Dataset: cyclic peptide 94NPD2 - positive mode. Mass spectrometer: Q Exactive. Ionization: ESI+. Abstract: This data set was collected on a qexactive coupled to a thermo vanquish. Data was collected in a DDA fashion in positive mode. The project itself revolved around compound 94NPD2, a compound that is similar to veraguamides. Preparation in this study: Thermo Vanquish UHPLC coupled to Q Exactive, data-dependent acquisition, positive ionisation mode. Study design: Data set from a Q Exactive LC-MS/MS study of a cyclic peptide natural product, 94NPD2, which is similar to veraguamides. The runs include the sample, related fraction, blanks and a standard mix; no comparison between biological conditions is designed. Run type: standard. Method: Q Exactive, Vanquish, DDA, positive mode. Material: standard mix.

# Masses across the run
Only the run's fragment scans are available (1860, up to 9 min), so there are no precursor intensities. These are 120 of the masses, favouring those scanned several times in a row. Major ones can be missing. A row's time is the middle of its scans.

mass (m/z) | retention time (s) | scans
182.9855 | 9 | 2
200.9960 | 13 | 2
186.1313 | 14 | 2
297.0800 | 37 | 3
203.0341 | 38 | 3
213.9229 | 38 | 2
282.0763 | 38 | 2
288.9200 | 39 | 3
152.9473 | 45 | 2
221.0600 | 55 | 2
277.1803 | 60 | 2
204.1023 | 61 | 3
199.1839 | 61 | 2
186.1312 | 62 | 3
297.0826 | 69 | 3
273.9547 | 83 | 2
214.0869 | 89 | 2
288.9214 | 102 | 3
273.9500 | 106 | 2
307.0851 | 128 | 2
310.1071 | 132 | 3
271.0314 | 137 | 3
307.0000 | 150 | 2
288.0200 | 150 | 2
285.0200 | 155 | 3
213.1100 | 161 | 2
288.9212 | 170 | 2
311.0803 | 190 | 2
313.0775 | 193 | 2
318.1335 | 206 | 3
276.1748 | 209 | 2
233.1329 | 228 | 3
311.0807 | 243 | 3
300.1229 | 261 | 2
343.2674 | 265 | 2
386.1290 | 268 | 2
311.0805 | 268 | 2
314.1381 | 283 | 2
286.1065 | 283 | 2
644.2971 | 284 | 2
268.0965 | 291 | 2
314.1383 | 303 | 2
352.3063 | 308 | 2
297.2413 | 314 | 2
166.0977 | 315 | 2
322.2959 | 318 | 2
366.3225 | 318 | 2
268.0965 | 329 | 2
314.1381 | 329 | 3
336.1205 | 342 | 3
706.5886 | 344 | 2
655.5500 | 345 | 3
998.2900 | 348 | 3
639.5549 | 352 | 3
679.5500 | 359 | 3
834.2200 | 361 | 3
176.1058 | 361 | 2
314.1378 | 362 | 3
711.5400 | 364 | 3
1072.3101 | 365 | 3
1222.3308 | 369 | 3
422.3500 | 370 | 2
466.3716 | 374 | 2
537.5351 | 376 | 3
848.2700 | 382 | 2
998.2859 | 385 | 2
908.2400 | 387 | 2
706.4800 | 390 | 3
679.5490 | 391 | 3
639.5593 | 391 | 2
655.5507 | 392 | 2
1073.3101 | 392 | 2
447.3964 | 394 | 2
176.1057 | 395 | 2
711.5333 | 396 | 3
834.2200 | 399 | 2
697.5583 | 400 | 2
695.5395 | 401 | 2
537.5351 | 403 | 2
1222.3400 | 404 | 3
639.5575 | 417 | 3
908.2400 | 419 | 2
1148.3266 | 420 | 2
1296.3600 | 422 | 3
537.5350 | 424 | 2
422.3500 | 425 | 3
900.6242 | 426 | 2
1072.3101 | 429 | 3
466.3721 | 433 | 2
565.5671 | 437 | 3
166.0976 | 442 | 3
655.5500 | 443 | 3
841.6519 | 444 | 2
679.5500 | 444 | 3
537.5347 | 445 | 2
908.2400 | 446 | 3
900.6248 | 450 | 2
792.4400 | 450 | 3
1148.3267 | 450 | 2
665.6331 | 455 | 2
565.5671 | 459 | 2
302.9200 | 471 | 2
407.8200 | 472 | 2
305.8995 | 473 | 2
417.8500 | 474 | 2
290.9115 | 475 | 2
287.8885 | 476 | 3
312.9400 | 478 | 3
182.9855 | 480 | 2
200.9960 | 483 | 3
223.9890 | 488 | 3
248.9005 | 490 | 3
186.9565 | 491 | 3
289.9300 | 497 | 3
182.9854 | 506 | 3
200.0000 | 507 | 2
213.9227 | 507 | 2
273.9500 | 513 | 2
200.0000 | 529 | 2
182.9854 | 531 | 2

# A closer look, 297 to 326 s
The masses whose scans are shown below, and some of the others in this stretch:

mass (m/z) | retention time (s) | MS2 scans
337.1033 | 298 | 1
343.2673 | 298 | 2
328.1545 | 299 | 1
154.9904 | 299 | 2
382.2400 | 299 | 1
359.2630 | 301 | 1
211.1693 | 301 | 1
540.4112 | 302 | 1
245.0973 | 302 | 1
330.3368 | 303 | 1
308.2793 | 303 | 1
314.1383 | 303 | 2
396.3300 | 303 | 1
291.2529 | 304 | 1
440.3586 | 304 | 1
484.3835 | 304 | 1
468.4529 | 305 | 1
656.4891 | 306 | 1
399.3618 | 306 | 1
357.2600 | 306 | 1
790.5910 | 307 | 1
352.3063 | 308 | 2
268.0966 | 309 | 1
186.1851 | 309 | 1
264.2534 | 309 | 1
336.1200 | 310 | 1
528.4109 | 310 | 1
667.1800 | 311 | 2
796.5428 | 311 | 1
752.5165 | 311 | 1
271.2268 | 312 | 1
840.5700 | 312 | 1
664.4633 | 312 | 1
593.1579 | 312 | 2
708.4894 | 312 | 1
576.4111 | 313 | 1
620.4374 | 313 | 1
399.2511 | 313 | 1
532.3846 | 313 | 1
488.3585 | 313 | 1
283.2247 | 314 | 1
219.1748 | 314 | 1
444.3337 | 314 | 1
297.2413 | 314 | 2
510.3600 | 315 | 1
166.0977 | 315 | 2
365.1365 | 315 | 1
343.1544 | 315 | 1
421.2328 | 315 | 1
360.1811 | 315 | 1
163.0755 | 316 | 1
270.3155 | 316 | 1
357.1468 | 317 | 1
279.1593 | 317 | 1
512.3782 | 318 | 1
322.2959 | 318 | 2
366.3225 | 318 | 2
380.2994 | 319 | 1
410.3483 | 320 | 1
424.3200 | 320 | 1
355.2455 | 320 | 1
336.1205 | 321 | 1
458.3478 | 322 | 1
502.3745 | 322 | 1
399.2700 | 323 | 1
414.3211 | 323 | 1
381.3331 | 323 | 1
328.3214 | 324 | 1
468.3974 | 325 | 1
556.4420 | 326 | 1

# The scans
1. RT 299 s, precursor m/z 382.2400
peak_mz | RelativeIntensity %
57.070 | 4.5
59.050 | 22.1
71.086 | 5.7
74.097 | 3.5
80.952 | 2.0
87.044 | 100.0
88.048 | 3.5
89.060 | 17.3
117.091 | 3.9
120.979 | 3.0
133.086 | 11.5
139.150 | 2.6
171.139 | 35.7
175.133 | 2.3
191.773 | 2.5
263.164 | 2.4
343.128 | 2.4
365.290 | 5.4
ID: Fragments with one fitting formula: 89.060 C4H9O2+, 87.044 C4H7O2+, 71.086 C5H11+, 59.050 C3H7O+.

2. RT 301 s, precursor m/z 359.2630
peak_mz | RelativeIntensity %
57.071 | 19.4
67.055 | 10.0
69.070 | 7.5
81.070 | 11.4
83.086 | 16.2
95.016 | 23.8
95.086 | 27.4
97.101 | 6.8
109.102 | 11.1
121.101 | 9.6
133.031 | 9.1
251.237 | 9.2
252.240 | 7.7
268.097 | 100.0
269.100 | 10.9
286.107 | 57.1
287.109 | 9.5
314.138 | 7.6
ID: Fragments with one fitting formula: 121.101 C9H13+, 109.102 C8H13+, 97.101 C7H13+, 95.086 C7H11+, 83.086 C6H11+, 81.070 C6H9+, 69.070 C5H9+, 67.055 C5H7+, 57.071 C4H9+.

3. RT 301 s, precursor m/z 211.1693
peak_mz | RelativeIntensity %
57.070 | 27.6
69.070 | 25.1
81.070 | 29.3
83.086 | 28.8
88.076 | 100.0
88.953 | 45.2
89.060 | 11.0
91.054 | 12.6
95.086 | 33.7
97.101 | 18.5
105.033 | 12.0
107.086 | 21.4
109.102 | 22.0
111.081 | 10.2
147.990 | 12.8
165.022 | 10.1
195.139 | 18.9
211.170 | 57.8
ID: Ion formula probably C13H23O2+. (p = 0.85).
Peak formulas, by exact mass: 211.170 precursor; 195.139 C12H19O2+ (loss of CH4); 111.081 C7H11O+; 109.102 C8H13+; 107.086 C8H11+; 97.101 C7H13+; 95.086 C7H11+; 91.054 C7H7+; 83.086 C6H11+; 81.070 C6H9+; 69.070 C5H9+; 57.070 C4H9+

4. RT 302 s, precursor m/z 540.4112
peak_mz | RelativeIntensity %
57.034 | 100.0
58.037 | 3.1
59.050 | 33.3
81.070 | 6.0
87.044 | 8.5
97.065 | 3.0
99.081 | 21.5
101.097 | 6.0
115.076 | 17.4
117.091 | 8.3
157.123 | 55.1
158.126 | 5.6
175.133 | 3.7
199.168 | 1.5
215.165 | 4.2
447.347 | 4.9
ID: Ion C27H58NO9+, likely [M+NH4]+ of C27H54O9; structure open. (p = 0.89).
Peak formulas, by exact mass: 215.165 C12H23O3+; 157.123 C9H17O2+; 117.091 C6H13O2+; 115.076 C6H11O2+; 101.097 C6H13O+; 99.081 C6H11O+; 87.044 C4H7O2+; 81.070 C6H9+; 59.050 C3H7O+; 57.034 C3H5O+
Ranked candidates for C27H54O9 [M+NH4]+: C=CCOCC(C)OCC(C)OCC(C)OCC(C)OCC(C)OCC(C)OCC(C)OCC(C)O (in silico): 0.19; C=CCOC(C)COC(C)COC(C)COC(C)COC(C)COC(C)COC(C)COC(C)CO (in silico): 0.03; not listed: 0.78

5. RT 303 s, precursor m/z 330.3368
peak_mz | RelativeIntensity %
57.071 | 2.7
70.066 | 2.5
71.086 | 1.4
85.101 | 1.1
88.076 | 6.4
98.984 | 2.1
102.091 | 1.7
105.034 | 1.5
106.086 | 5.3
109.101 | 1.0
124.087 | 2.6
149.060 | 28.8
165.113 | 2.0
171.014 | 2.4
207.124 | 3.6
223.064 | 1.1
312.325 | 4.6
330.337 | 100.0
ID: Composition C20H44NO2+; not identified further.

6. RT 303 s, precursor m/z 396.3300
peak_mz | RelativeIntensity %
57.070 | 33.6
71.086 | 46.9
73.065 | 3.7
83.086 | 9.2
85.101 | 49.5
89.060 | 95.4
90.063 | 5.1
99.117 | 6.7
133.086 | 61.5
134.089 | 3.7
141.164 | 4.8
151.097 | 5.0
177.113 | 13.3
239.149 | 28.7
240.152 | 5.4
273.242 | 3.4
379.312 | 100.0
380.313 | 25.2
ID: Composition C20H46NO6+; not identified further. (p = 1.00).
Peak formulas, by exact mass: 239.149 C10H23O6+; 177.113 C8H17O4+; 151.097 C6H15O4+; 141.164 C10H21+; 133.086 C6H13O3+; 99.117 C7H15+; 89.060 C4H9O2+; 85.101 C6H13+; 83.086 C6H11+; 71.086 C5H11+; 57.070 C4H9+

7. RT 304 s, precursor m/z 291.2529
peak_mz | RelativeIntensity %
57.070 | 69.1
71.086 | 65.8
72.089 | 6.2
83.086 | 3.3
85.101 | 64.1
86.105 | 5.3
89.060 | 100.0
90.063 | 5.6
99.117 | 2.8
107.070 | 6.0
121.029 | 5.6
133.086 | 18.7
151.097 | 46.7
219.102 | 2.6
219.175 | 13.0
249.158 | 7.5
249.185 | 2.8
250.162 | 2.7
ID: Tentatively 2-[2-(2-decoxyethoxy)ethoxy]ethanol, CCCCCCCCCCOCCOCCOCCO or a related isomer (C16H34O4, [M+H]+). (p = 0.53). Likely class: Organooxygen compounds.
Peak formulas, by exact mass: 151.097 C6H15O4+; 107.070 C4H11O3+; 85.101 C6H13+; 71.086 C5H11+; 57.070 C4H9+

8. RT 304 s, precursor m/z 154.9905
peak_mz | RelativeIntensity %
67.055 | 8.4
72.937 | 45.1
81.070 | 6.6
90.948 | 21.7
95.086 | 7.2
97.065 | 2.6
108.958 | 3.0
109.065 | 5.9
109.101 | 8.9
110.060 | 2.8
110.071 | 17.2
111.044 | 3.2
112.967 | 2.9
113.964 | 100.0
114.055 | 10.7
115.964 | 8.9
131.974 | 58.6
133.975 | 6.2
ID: Reads as inorganic or metal-containing ion. (p = 0.80)

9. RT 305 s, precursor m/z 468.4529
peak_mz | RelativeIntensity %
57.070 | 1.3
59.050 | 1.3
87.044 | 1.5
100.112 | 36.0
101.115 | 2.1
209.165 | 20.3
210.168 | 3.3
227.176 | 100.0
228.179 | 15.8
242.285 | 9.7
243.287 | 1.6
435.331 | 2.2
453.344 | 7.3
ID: Fragments with one fitting formula: 100.112 C6H14N+. Tentative formulas, best first: C28H58N3O2+ 0.33.

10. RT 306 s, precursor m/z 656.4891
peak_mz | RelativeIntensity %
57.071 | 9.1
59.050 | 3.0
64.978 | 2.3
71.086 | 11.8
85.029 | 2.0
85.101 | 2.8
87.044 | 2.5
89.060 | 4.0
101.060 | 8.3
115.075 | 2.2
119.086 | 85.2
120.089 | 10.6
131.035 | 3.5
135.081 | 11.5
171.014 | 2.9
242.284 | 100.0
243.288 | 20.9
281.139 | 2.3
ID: Tentative formulas, best first: C40H66NO6+ 0.52. Under C40H66NO6+: fragment formulas: 242.284 C16H36N+, 135.081 C9H11O+, 119.086 C9H11+, 101.060 C5H9O2+, 71.086 C5H11+, 57.071 C4H9+.

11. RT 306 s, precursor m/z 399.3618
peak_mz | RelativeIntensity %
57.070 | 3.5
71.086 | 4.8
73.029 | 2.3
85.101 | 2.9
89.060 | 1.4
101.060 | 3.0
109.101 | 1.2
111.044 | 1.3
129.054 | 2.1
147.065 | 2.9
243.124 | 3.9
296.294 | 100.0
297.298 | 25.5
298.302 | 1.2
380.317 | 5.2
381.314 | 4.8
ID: Likely pendecamaine, CCCCCCCCCCCCCCCC(=O)NCCC[N+](C)(C)CC(=O)[O-] or a close isomer (C23H46N2O3, [M+H]+). (p = 0.79).
Peak formulas, by exact mass: 296.294 C19H38NO+; 71.086 C5H11+

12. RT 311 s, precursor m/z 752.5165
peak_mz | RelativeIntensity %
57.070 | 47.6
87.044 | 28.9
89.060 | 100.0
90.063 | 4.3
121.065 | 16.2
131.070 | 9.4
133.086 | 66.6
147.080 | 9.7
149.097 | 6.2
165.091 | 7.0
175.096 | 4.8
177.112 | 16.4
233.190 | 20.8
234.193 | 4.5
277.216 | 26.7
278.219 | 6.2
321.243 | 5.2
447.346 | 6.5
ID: [M+NH4]+ of C38H70O13, probably CC(C)(C)CC(C)(C)c1ccc(OCCOCCOCCOCCOCCOCCOCCOCCOCCOCCOCCOCCO)cc1. (p = 0.75). Likely class: Benzene and substituted derivatives.
Peak formulas, by exact mass: 321.243 C20H33O3+ (*CCOCCOCCOc1ccc(C(C)(C)CC(C)(C)C)cc1); 277.216 C18H29O2+ (*CCOCCOc1ccc(C(C)(C)CC(C)(C)C)cc1); 233.190 C16H25O+ (*CCOc1ccc(C(C)(C)CC(C)(C)C)cc1); 177.112 C8H17O4+ (*CCOCCOCCOCCO); 175.096 C8H15O4+; 165.091 C10H13O2+; 149.097 C10H13O+; 147.080 C10H11O+; 133.086 C6H13O3+ (*CCOCCOCCO); 131.070 C6H11O3+; 121.065 C8H9O+; 89.060 C4H9O2+ (*CCOCCO); 87.044 C4H7O2+; 57.070 C4H9+ (*C(C)(C)C)
Ranked candidates for C38H70O13 [M+NH4]+: CC(C)(C)CC(C)(C)c1ccc(OCCOCCOCCOCCOCCOCCOCCOCCOCCOCCOCCOCCO)cc1: 0.75; CCCCCCCCc1ccc(OCCOCCOCCOCCOCCOCCOCCOCCOCCOCCOCCOCCO)cc1: 0.04; not listed: 0.21

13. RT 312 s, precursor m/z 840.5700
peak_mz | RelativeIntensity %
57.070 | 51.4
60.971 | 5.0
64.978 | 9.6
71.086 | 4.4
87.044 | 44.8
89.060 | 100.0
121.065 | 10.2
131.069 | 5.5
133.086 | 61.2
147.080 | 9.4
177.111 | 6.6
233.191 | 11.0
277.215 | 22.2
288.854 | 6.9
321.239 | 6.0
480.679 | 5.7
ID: [M+NH4]+ of C42H78O15, probably Triton X-100.14, CC(C)(C)CC(C)(C)c1ccc(OCCOCCOCCOCCOCCOCCOCCOCCOCCOCCOCCOCCOCCOCCO)cc1. (p = 0.76).
Peak formulas, by exact mass: 277.215 C18H29O2+ (*CCOCCOc1ccc(C(C)(C)CC(C)(C)C)cc1); 233.191 C16H25O+ (*CCOc1ccc(C(C)(C)CC(C)(C)C)cc1); 177.111 C8H17O4+ (*CCOCCOCCOCCO); 147.080 C10H11O+; 133.086 C6H13O3+ (*CCOCCOCCO); 131.069 C6H11O3+; 121.065 C8H9O+; 89.060 C4H9O2+ (*CCOCCO); 87.044 C4H7O2+; 71.086 C5H11+ (*CC(C)(C)C); 57.070 C4H9+ (*C(C)(C)C)
Ranked candidates for C42H78O15 [M+NH4]+: Triton X-100.14, CC(C)(C)CC(C)(C)c1ccc(OCCOCCOCCOCCOCCOCCOCCOCCOCCOCCOCCOCCOCCOCCO)cc1: 0.76; CCCCCCCCc1ccc(OCCOCCOCCOCCOCCOCCOCCOCCOCCOCCOCCOCCOCCOCCO)cc1: 0.03; not listed: 0.21

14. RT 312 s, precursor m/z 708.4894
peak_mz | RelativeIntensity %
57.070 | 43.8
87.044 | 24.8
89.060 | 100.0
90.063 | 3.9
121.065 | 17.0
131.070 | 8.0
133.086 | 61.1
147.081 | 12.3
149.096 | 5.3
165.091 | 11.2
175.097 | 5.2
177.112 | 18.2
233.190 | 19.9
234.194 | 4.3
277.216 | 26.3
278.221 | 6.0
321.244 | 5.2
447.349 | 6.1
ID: [M+NH4]+ of C36H66O12, probably Octoxynol-11, CC(C)(C)CC(C)(C)c1ccc(OCCOCCOCCOCCOCCOCCOCCOCCOCCOCCOCCO)cc1. (p = 0.76). Likely class: Benzene and substituted derivatives.
Peak formulas, by exact mass: 321.244 C20H33O3+ (*CCOCCOCCOc1ccc(C(C)(C)CC(C)(C)C)cc1); 277.216 C18H29O2+ (*CCOCCOc1ccc(C(C)(C)CC(C)(C)C)cc1); 233.190 C16H25O+ (*CCOc1ccc(C(C)(C)CC(C)(C)C)cc1); 177.112 C8H17O4+ (*CCOCCOCCOCCO); 175.097 C8H15O4+; 165.091 C10H13O2+; 149.096 C10H13O+; 147.081 C10H11O+; 133.086 C6H13O3+ (*CCOCCOCCO); 131.070 C6H11O3+; 121.065 C8H9O+; 89.060 C4H9O2+ (*CCOCCO); 87.044 C4H7O2+; 57.070 C4H9+ (*C(C)(C)C)
Ranked candidates for C36H66O12 [M+NH4]+: Octoxynol-11, CC(C)(C)CC(C)(C)c1ccc(OCCOCCOCCOCCOCCOCCOCCOCCOCCOCCOCCO)cc1: 0.76; CCCCCCCCc1ccc(OCCOCCOCCOCCOCCOCCOCCOCCOCCOCCOCCO)cc1: 0.03; not listed: 0.21

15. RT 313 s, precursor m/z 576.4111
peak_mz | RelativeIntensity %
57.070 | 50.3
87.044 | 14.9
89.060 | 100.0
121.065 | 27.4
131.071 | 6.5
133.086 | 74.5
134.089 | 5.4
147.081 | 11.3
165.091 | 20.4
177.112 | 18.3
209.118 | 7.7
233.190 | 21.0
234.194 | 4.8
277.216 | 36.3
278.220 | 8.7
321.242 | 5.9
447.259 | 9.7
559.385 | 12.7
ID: [M+NH4]+ of C30H54O9; best candidate, uncertain: Anapoe-X-114, CC(C)(C)CC(C)(C)c1ccc(OCCOCCOCCOCCOCCOCCOCCOCCO)cc1. (p = 0.53).
Peak formulas, by exact mass: 559.385 C30H55O9+ (loss of NH3); 447.259 C22H39O9+; 277.216 C18H29O2+; 233.190 C16H25O+; 209.118 C12H17O3+; 177.112 C8H17O4+; 165.091 C10H13O2+; 147.081 C10H11O+; 133.086 C6H13O3+; 131.071 C6H11O3+; 121.065 C8H9O+; 89.060 C4H9O2+; 87.044 C4H7O2+; 57.070 C4H9+
Ranked candidates for C30H54O9 [M+NH4]+: Anapoe-X-114, CC(C)(C)CC(C)(C)c1ccc(OCCOCCOCCOCCOCCOCCOCCOCCO)cc1: 0.53; CCCCCCCCc1ccc(OCCOCCOCCOCCOCCOCCOCCOCCO)cc1: 0.11; not listed: 0.36

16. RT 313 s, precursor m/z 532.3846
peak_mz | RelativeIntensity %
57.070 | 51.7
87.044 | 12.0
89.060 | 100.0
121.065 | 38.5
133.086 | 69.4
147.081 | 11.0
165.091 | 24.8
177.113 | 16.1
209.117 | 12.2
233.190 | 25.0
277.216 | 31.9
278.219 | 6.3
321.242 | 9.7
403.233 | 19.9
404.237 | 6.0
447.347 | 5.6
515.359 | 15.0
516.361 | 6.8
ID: [M+NH4]+ of C28H50O8, probably CC(C)(C)CC(C)(C)c1ccc(OCCOCCOCCOCCOCCOCCOCCO)cc1. (p = 0.76).
Peak formulas, by exact mass: 515.359 C28H51O8+ (loss of NH3); 403.233 C20H35O8+ (*c1ccc(OCCOCCOCCOCCOCCOCCOCCO)cc1); 277.216 C18H29O2+ (*CCOCCOc1ccc(C(C)(C)CC(C)(C)C)cc1); 233.190 C16H25O+ (*CCOc1ccc(C(C)(C)CC(C)(C)C)cc1); 209.117 C12H17O3+; 165.091 C10H13O2+; 147.081 C10H11O+; 121.065 C8H9O+; 87.044 C4H7O2+; 57.070 C4H9+ (*C(C)(C)C)
Ranked candidates for C28H50O8 [M+NH4]+: CC(C)(C)CC(C)(C)c1ccc(OCCOCCOCCOCCOCCOCCOCCO)cc1: 0.76; not listed: 0.24

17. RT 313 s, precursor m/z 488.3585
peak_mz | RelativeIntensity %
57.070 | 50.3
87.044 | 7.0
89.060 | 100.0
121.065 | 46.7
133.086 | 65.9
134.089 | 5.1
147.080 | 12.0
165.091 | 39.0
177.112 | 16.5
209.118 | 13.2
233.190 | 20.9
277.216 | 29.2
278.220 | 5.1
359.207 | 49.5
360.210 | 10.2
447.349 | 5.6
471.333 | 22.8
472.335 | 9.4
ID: [M+NH4]+ of C26H46O7, probably CC(C)(C)CC(C)(C)c1ccc(OCCOCCOCCOCCOCCOCCO)cc1. (p = 0.78).
Peak formulas, by exact mass: 471.333 C26H47O7+ (loss of NH3); 359.207 C18H31O7+ (*c1ccc(OCCOCCOCCOCCOCCOCCO)cc1); 233.190 C16H25O+ (*CCOc1ccc(C(C)(C)CC(C)(C)C)cc1); 209.118 C12H17O3+; 165.091 C10H13O2+; 147.080 C10H11O+; 121.065 C8H9O+; 87.044 C4H7O2+; 57.070 C4H9+ (*C(C)(C)C)
Ranked candidates for C26H46O7 [M+NH4]+: CC(C)(C)CC(C)(C)c1ccc(OCCOCCOCCOCCOCCOCCO)cc1: 0.78; not listed: 0.22

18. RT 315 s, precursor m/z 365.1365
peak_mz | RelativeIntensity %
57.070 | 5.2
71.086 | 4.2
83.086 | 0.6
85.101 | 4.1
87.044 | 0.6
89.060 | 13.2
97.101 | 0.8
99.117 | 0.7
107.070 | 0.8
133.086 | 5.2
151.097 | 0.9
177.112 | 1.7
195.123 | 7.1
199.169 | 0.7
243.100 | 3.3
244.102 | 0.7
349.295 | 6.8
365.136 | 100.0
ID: Tentatively Di(propylene glycol) dibenzoate, CC(COCC(C)OC(=O)c1ccccc1)OC(=O)c1ccccc1 or a related isomer (C20H22O5, [M+Na]+). (p = 0.56).
Peak formulas, by exact mass: 365.136 precursor; 243.100 C13H16NaO3+; 151.097 C6H15O4+; 107.070 C4H11O3+; 99.117 C7H15+; 97.101 C7H13+; 87.044 C4H7O2+; 85.101 C6H13+; 83.086 C6H11+; 71.086 C5H11+; 57.070 C4H9+
Ranked candidates for C20H22O5 [M+Na]+: Di(propylene glycol) dibenzoate, CC(COCC(C)OC(=O)c1ccccc1)OC(=O)c1ccccc1: 0.12; 3-(3-benzoyloxypropoxy)propyl benzoate, O=C(OCCCOCCCOC(=O)c1ccccc1)c1ccccc1: 0.05; not listed: 0.83

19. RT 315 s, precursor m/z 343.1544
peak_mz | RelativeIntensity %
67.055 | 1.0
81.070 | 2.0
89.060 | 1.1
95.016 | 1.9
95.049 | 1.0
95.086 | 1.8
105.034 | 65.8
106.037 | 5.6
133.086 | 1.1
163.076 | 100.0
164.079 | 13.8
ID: Appears at about the same time as scan 18, and the two masses fit one molecule, C20H22O5, as [M+Na]+ there and [M+H]+ here. [M+H]+ of C20H22O5; best candidate, uncertain: Di(propylene glycol) dibenzoate, CC(COCC(C)OC(=O)c1ccccc1)OC(=O)c1ccccc1. (p = 0.61).
Peak formulas, by exact mass: 163.076 C10H11O2+; 105.034 C7H5O+
Ranked candidates for C20H22O5 [M+H]+: Di(propylene glycol) dibenzoate, CC(COCC(C)OC(=O)c1ccccc1)OC(=O)c1ccccc1: 0.61; 2-(2-benzoyloxypropoxy)propyl benzoate, CC(COC(=O)c1ccccc1)OCC(C)OC(=O)c1ccccc1: 0.11; 3-(3-benzoyloxypropoxy)propyl benzoate, O=C(OCCCOCCCOC(=O)c1ccccc1)c1ccccc1: 0.10; 2-(1-benzoyloxypropan-2-yloxy)propyl benzoate, CC(COC(=O)c1ccccc1)OC(C)COC(=O)c1ccccc1: 0.09; not listed: 0.09

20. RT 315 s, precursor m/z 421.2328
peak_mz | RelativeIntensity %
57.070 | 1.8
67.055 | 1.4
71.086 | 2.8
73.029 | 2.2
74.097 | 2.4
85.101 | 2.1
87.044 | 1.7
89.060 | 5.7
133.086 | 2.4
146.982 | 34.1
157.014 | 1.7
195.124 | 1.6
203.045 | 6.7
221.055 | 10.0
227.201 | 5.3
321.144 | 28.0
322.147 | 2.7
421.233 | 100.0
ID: Ion C18H39NaO7P+, likely [M+Na]+ of C18H39O7P; structure open. (p = 0.96). Likely class: Organic phosphoric acids and derivatives.
Peak formulas, by exact mass: 421.233 precursor; 321.144 C12H27NaO6P+; 227.201 C14H27O2+; 221.055 C6H15NaO5P+; 203.045 C6H13NaO4P+; 146.982 C2H5NaO4P+; 133.086 C6H13O3+; 89.060 C4H9O2+; 87.044 C4H7O2+; 85.101 C6H13+; 73.029 C3H5O2+; 71.086 C5H11+; 67.055 C5H7+; 57.070 C4H9+
Ranked candidates for C18H39O7P [M+Na]+: Tri(butoxyethyl)phosphate, CCCCOCCOP(=O)(OCCOCCCC)OCCOCCCC: 0.17; not listed: 0.83

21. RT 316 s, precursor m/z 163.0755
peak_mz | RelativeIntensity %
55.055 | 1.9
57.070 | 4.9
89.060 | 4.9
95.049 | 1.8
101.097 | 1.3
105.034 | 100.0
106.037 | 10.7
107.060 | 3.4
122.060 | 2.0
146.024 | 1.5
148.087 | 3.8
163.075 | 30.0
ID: Composition C10H11O2+; not identified further. May be an in-source fragment. (p = 1.00).
Peak formulas, by exact mass: 163.075 precursor; 105.034 C7H5O+ (loss of C3H6O)

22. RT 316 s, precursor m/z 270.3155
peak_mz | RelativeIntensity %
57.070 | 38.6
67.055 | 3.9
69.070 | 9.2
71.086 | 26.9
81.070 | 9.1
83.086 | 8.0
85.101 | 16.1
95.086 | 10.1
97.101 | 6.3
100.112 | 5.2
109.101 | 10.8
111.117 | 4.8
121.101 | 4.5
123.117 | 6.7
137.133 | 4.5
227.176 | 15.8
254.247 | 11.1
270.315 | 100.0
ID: Composition C18H40N+; not identified further. (p = 1.00).
Peak formulas, by exact mass: 270.315 precursor; 111.117 C8H15+; 100.112 C6H14N+; 97.101 C7H13+; 85.101 C6H13+; 83.086 C6H11+; 71.086 C5H11+; 69.070 C5H9+; 57.070 C4H9+

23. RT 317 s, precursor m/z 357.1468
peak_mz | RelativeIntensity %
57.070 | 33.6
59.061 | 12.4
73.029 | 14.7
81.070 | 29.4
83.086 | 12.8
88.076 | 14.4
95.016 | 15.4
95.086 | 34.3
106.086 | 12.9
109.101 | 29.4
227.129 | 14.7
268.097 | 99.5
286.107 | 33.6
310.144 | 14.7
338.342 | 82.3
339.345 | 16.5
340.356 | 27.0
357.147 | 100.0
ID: Fragments with one fitting formula: 109.101 C8H13+, 106.086 C4H12NO2+, 95.086 C7H11+, 88.076 C4H10NO+, 83.086 C6H11+, 81.070 C6H9+, 73.029 C3H5O2+, 59.061 C2H7N2+, 57.070 C4H9+.

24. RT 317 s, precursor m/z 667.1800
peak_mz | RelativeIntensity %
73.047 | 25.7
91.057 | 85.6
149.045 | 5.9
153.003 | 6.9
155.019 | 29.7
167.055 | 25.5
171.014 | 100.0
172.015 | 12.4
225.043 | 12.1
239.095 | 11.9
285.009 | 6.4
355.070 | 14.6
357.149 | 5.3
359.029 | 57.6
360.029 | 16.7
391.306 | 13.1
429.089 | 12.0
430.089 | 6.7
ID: Reads as siloxane background ion. (p = 0.95)

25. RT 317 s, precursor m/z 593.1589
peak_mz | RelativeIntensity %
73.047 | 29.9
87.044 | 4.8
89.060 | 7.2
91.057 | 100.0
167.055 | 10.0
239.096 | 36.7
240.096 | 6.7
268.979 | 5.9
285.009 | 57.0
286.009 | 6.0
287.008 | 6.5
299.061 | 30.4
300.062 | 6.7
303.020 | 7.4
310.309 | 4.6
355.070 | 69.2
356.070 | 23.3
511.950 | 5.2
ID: Reads as siloxane background ion. (p = 0.95)

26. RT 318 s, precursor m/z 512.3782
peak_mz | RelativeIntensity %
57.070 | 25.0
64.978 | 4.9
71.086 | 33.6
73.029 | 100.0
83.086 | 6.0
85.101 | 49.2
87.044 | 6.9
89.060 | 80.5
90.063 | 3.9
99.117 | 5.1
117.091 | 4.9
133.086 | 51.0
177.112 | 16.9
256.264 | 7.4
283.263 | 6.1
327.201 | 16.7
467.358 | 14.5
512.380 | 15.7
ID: Ion C25H54NO9+, likely [M+NH4]+ of C25H50O9; structure open. (p = 0.91).
Peak formulas, by exact mass: 512.380 precursor; 467.358 C24H51O8+ (loss of CH3NO); 327.201 C14H31O8+; 256.264 C16H34NO+; 177.112 C8H17O4+; 133.086 C6H13O3+; 117.091 C6H13O2+; 99.117 C7H15+; 89.060 C4H9O2+; 87.044 C4H7O2+; 85.101 C6H13+; 83.086 C6H11+; 73.029 C3H5O2+; 71.086 C5H11+; 57.070 C4H9+
Ranked candidates for C25H50O9 [M+NH4]+: CCCCCCCCCCOCCOCCOCCOCCOCCOCCOCCOC=O (in silico): 0.16; not listed: 0.84

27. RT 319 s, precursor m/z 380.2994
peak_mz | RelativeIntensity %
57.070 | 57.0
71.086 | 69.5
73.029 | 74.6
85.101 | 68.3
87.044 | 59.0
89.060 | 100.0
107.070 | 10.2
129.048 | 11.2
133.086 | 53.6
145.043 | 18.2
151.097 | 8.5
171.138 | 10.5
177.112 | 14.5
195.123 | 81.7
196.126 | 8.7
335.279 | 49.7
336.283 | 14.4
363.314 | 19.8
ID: Ion C19H42NO6+, likely [M+NH4]+ of C19H38O6; structure open. (p = 0.96). Likely class: Carboxylic acids and derivatives.
Peak formulas, by exact mass: 335.279 C18H39O5+ (loss of CH3NO); 195.123 C8H19O5+; 177.112 C8H17O4+; 171.138 C10H19O2+; 151.097 C6H15O4+; 133.086 C6H13O3+; 107.070 C4H11O3+; 89.060 C4H9O2+; 87.044 C4H7O2+; 85.101 C6H13+; 73.029 C3H5O2+; 71.086 C5H11+; 57.070 C4H9+
Ranked candidates for C19H38O6 [M+NH4]+: CCCCCCCCCCOCCOCCOCCOCCOC=O (in silico): 0.18; not listed: 0.82

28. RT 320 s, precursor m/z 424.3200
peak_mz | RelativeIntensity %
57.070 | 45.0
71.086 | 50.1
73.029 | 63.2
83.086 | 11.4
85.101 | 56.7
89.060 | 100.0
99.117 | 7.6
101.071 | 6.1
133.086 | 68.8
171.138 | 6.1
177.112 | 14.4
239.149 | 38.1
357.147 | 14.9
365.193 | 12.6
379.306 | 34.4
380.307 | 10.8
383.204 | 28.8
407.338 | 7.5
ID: Fragments with one fitting formula: 101.071 C4H9N2O+, 99.117 C7H15+, 89.060 C4H9O2+, 85.101 C6H13+, 83.086 C6H11+, 73.029 C3H5O2+, 71.086 C5H11+, 57.070 C4H9+.

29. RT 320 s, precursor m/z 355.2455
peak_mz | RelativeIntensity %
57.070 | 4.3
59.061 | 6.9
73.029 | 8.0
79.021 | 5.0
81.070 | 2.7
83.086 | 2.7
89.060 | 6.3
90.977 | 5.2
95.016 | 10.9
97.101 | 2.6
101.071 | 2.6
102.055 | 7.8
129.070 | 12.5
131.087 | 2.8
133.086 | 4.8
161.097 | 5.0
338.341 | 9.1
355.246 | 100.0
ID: Fragments with one fitting formula: 131.087 C10H11+, 129.070 C10H9+, 102.055 C4H8NO2+, 101.071 C4H9N2O+, 97.101 C7H13+, 89.060 C4H9O2+, 83.086 C6H11+, 81.070 C6H9+, 73.029 C3H5O2+, 59.061 C2H7N2+, 57.070 C4H9+.

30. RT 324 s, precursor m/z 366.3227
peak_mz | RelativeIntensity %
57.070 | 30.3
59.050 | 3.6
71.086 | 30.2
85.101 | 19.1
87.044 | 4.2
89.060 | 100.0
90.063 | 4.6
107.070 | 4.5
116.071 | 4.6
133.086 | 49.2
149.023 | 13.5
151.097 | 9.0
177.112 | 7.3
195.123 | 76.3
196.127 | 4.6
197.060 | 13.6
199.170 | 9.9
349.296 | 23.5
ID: Ion C19H44NO5+, likely [M+NH4]+ of C19H40O5; structure open. (p = 0.96).
Peak formulas, by exact mass: 349.296 C19H41O5+ (loss of NH3); 199.170 C12H23O2+; 195.123 C8H19O5+; 151.097 C6H15O4+; 107.070 C4H11O3+; 87.044 C4H7O2+; 85.101 C6H13+; 71.086 C5H11+; 57.070 C4H9+
Ranked candidates for C19H40O5 [M+NH4]+: 2-[2-[2-(2-undecoxyethoxy)ethoxy]ethoxy]ethanol, CCCCCCCCCCCOCCOCCOCCOCCO: 0.50; 2-[2-[2-[2-(9-methyldecoxy)ethoxy]ethoxy]ethoxy]ethanol, CC(C)CCCCCCCCOCCOCCOCCOCCO: 0.04; not listed: 0.46

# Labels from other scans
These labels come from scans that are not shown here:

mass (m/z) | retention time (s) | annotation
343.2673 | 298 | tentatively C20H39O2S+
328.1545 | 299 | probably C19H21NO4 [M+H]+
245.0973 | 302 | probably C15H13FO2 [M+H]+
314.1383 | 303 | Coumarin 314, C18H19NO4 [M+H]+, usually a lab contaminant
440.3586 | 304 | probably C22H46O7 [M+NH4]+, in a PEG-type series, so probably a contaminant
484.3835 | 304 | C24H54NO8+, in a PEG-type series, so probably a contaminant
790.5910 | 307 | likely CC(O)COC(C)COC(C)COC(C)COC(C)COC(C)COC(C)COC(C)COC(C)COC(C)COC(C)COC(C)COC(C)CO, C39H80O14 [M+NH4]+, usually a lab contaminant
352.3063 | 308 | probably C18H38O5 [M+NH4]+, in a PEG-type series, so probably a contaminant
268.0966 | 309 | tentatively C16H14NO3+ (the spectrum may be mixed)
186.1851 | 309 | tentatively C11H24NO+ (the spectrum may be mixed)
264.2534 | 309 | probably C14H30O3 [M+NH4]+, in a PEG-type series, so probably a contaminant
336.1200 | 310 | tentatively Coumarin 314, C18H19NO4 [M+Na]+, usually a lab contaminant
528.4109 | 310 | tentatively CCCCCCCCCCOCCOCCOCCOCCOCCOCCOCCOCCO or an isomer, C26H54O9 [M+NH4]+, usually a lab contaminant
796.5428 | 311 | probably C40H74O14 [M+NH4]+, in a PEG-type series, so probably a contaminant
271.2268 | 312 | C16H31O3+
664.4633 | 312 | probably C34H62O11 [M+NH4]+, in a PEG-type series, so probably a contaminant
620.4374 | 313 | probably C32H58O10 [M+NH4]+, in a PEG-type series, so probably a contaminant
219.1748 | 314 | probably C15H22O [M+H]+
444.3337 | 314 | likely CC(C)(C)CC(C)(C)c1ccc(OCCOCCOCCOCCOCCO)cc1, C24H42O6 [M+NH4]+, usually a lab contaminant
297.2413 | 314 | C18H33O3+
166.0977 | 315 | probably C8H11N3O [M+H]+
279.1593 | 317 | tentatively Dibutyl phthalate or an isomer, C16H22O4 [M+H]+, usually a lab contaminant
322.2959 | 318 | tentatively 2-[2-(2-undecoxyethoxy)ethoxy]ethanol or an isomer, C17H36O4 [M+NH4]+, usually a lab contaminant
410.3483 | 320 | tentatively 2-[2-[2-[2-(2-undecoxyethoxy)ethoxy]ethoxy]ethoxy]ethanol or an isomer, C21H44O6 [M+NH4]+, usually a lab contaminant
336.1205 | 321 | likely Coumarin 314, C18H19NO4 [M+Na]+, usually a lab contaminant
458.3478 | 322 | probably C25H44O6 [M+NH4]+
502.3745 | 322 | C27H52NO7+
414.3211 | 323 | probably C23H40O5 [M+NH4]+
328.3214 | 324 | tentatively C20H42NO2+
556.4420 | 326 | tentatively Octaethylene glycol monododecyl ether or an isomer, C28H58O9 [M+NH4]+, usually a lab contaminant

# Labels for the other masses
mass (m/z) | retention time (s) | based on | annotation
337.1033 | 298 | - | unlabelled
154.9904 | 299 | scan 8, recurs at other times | probably an inorganic or metal-containing ion (perhaps background, or a peak's tail)
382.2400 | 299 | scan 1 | unlabelled
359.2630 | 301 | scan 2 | unlabelled
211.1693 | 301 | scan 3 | tentatively C13H23O2+
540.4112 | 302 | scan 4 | probably C27H54O9 [M+NH4]+
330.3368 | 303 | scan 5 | probably C20H44NO2+
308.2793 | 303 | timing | probably [M+NH4]+ of the molecule that gives 291.2529 (tentatively 2-[2-(2-decoxyethoxy)ethoxy]ethanol or an isomer), usually a lab contaminant
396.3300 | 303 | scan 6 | C20H46NO6+, in a PEG-type series, so probably a contaminant
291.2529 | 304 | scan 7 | tentatively 2-[2-(2-decoxyethoxy)ethoxy]ethanol or an isomer, C16H34O4 [M+H]+, usually a lab contaminant
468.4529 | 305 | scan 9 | unlabelled
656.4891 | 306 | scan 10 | unlabelled
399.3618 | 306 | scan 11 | likely pendecamaine or an isomer, C23H46N2O3 [M+H]+, usually a lab contaminant
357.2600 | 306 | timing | probably [M+Na]+ of the molecule that gives 352.3063 (C18H38O5), in a PEG-type series, so probably a contaminant
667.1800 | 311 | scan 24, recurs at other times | probably a siloxane background ion (perhaps background, or a peak's tail)
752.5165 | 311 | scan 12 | likely CC(C)(C)CC(C)(C)c1ccc(OCCOCCOCCOCCOCCOCCOCCOCCOCCOCCOCCOCCO)cc1, C38H70O13 [M+NH4]+, usually a lab contaminant
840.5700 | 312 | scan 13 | likely Triton X-100.14, C42H78O15 [M+NH4]+, usually a lab contaminant
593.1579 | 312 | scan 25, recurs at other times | probably a siloxane background ion (perhaps background, or a peak's tail)
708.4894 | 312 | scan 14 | likely Octoxynol-11, C36H66O12 [M+NH4]+, usually a lab contaminant
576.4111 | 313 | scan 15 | tentatively Anapoe-X-114, C30H54O9 [M+NH4]+, usually a lab contaminant
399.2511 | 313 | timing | probably [M+H]+ of the molecule that gives 421.2328 (C18H39O7P)
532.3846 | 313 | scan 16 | likely CC(C)(C)CC(C)(C)c1ccc(OCCOCCOCCOCCOCCOCCOCCO)cc1, C28H50O8 [M+NH4]+, usually a lab contaminant
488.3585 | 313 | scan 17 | likely CC(C)(C)CC(C)(C)c1ccc(OCCOCCOCCOCCOCCOCCO)cc1, C26H46O7 [M+NH4]+, usually a lab contaminant
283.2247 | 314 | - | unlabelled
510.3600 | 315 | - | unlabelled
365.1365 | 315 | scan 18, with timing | probably [M+Na]+ of the molecule that gives 343.1544 (tentatively Di(propylene glycol) dibenzoate), usually a lab contaminant
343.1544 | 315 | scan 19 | tentatively Di(propylene glycol) dibenzoate, C20H22O5 [M+H]+, usually a lab contaminant
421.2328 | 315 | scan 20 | probably C18H39O7P [M+Na]+
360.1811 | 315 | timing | probably [M+NH4]+ of the molecule that gives 343.1544 (tentatively Di(propylene glycol) dibenzoate), usually a lab contaminant
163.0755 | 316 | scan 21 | C10H11O2+
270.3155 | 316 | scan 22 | C18H40N+
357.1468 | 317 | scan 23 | unlabelled
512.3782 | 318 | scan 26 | probably C25H50O9 [M+NH4]+
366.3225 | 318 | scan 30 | probably C19H40O5 [M+NH4]+
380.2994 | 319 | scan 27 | probably C19H38O6 [M+NH4]+
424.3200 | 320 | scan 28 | unlabelled
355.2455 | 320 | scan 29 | unlabelled
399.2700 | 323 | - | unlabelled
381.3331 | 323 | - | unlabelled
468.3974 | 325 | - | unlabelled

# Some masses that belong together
- At 304 s, 2 masses probably come from one molecule, tentatively 2-[2-(2-decoxyethoxy)ethoxy]ethanol or an isomer (C16H34O4), usually a lab contaminant: 291.2529 [M+H]+ and 308.2793 [M+NH4]+.
- At 308 s, 2 masses probably come from one molecule, C18H38O5, in a PEG-type series, so probably a contaminant: 352.3063 [M+NH4]+ and 357.2600 [M+Na]+.
- At 315 s, 3 masses probably come from one molecule, tentatively Di(propylene glycol) dibenzoate (C20H22O5), usually a lab contaminant: 343.1544 [M+H]+, 365.1365 [M+Na]+ and 360.1811 [M+NH4]+.
- At 315 s, 2 masses probably come from one molecule, C18H39O7P: 421.2328 [M+Na]+ and 399.2511 [M+H]+.